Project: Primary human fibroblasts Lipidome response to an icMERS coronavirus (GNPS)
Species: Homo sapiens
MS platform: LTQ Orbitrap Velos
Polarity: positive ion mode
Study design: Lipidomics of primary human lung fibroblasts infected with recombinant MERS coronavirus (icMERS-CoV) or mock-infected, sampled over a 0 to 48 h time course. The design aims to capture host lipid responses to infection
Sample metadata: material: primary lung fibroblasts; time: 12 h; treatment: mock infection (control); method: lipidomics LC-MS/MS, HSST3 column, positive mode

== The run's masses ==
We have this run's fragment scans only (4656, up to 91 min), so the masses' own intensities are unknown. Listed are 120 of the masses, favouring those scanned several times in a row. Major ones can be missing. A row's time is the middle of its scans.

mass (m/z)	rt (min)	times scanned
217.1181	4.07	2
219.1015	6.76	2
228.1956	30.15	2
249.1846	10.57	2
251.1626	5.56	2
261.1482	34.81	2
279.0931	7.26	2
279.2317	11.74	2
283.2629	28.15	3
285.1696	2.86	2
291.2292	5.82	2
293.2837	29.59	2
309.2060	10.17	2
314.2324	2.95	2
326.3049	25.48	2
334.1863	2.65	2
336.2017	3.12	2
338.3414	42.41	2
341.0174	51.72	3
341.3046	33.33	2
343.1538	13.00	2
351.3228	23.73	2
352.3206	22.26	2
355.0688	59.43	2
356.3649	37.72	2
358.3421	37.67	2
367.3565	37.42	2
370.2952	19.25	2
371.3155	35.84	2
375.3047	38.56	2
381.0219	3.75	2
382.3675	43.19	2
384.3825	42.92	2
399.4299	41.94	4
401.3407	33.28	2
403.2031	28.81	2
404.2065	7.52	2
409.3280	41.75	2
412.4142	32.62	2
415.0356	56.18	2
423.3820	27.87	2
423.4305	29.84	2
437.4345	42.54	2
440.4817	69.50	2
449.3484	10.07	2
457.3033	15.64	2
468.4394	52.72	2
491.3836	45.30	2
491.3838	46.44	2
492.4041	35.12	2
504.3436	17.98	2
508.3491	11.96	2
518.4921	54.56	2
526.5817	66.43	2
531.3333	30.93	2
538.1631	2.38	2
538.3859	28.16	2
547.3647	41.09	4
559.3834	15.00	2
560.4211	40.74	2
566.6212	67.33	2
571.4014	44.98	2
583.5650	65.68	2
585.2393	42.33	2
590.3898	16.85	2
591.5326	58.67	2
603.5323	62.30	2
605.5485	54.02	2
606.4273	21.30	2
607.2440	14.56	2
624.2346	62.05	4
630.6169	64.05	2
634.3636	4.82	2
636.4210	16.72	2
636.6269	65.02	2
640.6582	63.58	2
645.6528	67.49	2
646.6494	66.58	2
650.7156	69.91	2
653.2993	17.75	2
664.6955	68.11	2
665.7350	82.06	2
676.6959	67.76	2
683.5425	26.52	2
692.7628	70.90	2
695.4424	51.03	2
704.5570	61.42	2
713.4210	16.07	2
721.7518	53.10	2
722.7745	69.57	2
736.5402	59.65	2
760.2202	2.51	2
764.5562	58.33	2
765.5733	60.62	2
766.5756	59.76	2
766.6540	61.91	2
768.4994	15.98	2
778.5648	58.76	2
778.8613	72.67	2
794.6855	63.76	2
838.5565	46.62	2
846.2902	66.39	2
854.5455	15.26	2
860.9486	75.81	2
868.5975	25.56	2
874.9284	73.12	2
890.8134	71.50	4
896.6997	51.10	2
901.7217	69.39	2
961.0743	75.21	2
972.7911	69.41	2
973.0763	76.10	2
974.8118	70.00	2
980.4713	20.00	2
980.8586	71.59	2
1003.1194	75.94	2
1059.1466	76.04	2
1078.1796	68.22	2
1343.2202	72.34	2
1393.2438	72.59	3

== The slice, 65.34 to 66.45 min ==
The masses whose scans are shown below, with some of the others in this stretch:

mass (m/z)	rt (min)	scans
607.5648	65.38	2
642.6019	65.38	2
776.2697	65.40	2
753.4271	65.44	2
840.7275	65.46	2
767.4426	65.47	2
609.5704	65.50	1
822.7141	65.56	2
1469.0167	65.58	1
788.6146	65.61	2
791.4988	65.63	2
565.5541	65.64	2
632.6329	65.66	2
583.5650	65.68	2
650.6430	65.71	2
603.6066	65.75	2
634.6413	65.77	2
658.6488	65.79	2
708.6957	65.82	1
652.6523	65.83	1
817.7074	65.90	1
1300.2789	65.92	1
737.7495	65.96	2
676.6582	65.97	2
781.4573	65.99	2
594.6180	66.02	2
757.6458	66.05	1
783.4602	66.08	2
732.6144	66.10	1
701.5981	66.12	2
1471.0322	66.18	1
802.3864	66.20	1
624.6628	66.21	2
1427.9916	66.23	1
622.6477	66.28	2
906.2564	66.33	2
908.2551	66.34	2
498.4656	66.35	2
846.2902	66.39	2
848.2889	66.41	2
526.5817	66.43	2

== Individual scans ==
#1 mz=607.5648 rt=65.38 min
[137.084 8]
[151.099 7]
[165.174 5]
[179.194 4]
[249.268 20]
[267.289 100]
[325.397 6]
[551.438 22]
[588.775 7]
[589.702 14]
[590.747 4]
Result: Ion formula probably C39H75O4+. This scan alone may not settle the call.

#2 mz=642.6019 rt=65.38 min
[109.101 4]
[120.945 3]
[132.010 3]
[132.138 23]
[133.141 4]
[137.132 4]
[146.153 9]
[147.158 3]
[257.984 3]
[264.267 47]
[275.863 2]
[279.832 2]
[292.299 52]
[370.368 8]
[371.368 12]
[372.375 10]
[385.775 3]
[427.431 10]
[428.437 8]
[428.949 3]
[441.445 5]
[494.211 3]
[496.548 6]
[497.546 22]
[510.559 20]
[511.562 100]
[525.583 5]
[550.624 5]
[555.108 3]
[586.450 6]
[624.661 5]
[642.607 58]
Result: Ion formula probably C39H80NO5+. Estimated probability 0.73.
Peaks:
  642.607 C39H80NO5+ (precursor)
  510.559 C34H72NO+
  496.548 C33H70NO+
  370.368 C23H48NO2+
  292.299 C20H38N+
  264.267 C18H34N+
  146.153 C8H20NO+
  137.132 C10H17+
  132.138 C7H18NO+
  109.101 C8H13+

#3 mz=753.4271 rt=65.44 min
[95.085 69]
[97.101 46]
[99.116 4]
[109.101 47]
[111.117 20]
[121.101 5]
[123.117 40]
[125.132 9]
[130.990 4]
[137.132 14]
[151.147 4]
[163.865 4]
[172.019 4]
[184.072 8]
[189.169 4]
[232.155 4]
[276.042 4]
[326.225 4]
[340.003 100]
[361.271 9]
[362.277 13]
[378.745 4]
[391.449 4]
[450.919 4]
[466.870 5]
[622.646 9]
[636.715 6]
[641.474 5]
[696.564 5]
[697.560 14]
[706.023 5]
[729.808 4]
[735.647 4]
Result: Fragments with one fitting formula: 137.132 C10H17+, 125.132 C9H17+, 123.117 C9H15+, 121.101 C9H13+, 111.117 C8H15+, 109.101 C8H13+, 97.101 C7H13+, 95.085 C7H11+.

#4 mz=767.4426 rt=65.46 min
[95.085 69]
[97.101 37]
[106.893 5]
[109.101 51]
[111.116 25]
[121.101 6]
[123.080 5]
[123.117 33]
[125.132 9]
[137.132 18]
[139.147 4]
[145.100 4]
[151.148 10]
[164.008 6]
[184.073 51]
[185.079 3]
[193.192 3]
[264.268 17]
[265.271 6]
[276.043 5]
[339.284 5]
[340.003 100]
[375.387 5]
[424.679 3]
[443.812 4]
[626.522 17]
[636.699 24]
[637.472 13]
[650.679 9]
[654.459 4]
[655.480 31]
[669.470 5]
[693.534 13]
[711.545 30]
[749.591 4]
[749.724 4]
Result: Fragments with one fitting formula: 151.148 C11H19+, 137.132 C10H17+, 125.132 C9H17+, 123.117 C9H15+, 121.101 C9H13+, 111.116 C8H15+, 109.101 C8H13+, 97.101 C7H13+, 95.085 C7H11+.

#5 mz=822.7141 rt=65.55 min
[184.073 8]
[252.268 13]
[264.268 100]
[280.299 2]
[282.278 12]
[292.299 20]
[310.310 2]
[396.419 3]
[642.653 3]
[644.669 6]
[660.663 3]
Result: Tentatively the lipid HexCer 44:1;O2 (C50H97NO8, [M+H-H2O]+). Estimated probability 0.51.
Peaks:
  644.669 C44H86NO+
  292.299 C20H38N+
  282.278 C18H36NO+
  264.268 C18H34N+
  252.268 C17H34N+

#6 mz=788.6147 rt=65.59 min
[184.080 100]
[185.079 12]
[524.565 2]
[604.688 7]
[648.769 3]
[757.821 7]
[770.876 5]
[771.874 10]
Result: Ion formula probably C44H87NO8P+.

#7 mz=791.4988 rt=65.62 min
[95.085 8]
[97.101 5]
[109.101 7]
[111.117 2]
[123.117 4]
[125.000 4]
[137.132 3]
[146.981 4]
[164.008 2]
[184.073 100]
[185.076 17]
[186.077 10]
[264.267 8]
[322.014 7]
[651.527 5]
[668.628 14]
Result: Fragments with one fitting formula: 109.101 C8H13+, 97.101 C7H13+, 95.085 C7H11+.

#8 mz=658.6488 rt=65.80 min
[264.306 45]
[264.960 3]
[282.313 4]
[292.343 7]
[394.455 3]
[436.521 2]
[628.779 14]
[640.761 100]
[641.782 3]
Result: Ion formula C44H84NO2+; adduct and structure open. This scan alone may not settle the call. Much of the strong signal is not assigned to this ion.

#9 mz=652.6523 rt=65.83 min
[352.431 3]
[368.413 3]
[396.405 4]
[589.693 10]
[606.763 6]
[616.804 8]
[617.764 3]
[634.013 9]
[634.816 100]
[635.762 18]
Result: Likely inorganic or metal-containing ion. This scan alone may not settle the call. Estimated probability 0.78.

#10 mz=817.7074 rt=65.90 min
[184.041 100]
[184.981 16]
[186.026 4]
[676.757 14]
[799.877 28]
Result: Ion formula probably C47H96N2O6P+. The selected precursor is its M+2 isotope peak.

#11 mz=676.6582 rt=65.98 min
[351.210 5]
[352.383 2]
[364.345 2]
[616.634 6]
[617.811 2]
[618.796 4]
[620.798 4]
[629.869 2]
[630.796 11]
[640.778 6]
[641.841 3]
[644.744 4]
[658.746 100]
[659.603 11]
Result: Ion formula C44H86NO3+; adduct and structure open. This scan alone may not settle the call.

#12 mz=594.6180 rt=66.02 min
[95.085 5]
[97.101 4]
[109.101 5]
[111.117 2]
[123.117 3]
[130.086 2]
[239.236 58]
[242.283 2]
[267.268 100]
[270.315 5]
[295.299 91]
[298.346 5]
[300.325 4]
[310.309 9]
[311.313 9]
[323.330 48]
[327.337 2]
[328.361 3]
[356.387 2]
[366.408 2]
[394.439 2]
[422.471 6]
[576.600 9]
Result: Tentative formulas, best first: C39H80NO2+ 0.58. If right, neutral C39H79NO2, [M+H]+. If C39H80NO2+: fragments: 422.471 C29H60N+, 323.330 C22H43O+, 310.309 C20H40NO+, 298.346 C20H44N+, 295.299 C20H39O+, 270.315 C18H40N+, 267.268 C18H35O+, 239.236 C16H31O+, 109.101 C8H13+, 95.085 C7H11+.

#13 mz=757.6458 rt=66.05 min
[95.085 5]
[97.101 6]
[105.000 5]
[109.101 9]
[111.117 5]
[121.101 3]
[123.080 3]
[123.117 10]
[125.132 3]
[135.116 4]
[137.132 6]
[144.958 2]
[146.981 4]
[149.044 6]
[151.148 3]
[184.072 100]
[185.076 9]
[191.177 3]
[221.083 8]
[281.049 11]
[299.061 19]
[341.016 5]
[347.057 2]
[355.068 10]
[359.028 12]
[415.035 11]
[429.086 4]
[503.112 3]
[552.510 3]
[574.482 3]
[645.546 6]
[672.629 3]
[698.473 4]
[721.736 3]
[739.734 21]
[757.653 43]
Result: Fragments with one fitting formula: 137.132 C10H17+, 123.117 C9H15+, 109.101 C8H13+, 97.101 C7H13+.

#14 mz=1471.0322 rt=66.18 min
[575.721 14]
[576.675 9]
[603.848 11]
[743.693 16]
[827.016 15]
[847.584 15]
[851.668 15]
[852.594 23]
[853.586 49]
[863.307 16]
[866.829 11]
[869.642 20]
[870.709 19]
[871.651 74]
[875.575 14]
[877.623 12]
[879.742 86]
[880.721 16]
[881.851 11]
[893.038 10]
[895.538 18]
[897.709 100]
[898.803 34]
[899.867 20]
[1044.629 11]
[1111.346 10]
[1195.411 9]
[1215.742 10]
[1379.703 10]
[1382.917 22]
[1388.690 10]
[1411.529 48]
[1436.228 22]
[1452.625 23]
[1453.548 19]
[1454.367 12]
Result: Ion formula probably C81H150NO17P2+. This ion alone may not settle the call. Much of the strong signal is not assigned to this ion.

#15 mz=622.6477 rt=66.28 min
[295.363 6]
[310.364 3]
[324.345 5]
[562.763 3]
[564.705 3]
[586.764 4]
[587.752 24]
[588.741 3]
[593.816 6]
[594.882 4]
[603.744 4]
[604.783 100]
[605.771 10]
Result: Likely inorganic or metal-containing ion. Estimated probability 0.80.

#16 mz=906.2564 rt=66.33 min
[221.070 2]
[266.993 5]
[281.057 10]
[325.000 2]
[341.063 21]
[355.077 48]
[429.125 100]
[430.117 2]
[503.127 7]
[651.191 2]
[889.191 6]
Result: Likely siloxane background ion. This scan alone may not settle the call. Estimated probability 0.93.

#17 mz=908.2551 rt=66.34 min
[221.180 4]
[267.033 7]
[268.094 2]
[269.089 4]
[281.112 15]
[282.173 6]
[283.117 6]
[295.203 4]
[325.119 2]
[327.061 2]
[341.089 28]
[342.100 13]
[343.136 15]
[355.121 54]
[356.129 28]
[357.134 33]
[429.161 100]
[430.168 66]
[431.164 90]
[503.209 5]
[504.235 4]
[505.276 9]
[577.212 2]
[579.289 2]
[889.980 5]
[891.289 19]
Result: Likely siloxane background ion. This scan alone may not settle the call. Estimated probability 0.93.

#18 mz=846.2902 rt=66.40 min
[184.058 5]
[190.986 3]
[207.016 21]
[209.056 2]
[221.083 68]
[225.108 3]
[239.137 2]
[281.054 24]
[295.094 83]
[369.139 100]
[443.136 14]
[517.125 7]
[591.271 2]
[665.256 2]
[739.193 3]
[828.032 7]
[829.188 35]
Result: Likely siloxane background ion. This scan alone may not settle the call. Estimated probability 0.93.

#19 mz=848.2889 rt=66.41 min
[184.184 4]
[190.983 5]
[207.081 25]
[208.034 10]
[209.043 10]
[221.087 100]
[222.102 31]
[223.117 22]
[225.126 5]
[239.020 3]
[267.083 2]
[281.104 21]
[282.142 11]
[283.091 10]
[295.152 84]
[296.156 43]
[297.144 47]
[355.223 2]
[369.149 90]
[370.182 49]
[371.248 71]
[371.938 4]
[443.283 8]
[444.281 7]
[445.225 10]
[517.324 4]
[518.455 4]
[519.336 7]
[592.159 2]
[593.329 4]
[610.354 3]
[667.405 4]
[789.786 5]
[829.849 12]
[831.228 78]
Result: Likely siloxane background ion. This scan alone may not settle the call. Estimated probability 0.93.

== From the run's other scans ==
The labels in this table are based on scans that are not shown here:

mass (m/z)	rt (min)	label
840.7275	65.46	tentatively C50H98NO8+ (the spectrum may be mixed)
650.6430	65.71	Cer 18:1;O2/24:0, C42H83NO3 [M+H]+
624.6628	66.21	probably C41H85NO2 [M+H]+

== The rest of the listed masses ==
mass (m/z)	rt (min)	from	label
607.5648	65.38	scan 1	tentatively C39H75O4+
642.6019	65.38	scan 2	tentatively C39H80NO5+
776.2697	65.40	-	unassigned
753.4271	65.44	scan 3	unassigned
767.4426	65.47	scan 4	unassigned
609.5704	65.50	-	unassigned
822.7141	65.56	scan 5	tentatively HexCer 44:1;O2, C50H97NO8 [M+H-H2O]+
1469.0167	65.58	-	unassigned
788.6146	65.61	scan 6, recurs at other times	tentatively C44H87NO8P+ (perhaps background, or a peak's tail)
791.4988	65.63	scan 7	unassigned
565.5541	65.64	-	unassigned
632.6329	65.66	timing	probably [M+H-H2O]+ of the molecule that gives 650.6430 (Cer 18:1;O2/24:0)
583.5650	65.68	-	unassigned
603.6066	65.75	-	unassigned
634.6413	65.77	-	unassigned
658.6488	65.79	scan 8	probably C44H84NO2+ (the spectrum may be mixed)
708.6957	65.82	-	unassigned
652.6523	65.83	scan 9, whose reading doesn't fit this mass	unassigned
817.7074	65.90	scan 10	perhaps an isotope peak of C47H96N2O6P+
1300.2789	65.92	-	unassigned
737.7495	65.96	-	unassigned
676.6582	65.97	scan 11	probably C44H86NO3+
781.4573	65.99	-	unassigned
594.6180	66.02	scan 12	unassigned
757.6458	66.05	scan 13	unassigned
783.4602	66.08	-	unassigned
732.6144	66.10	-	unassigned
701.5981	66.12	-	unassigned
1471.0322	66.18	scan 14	tentatively C81H150NO17P2+ (the spectrum may be mixed)
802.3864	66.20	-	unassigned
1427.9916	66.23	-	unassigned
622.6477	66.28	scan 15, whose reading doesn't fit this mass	unassigned
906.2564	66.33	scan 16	probably a siloxane background ion
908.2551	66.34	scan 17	probably a siloxane background ion
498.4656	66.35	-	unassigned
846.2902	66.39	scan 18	probably a siloxane background ion
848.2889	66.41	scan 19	probably a siloxane background ion
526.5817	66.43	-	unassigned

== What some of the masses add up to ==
- At 65.71 min, 2 masses probably come from one molecule, Cer 18:1;O2/24:0 (C42H83NO3): 650.6430 [M+H]+ and 632.6329 [M+H-H2O]+.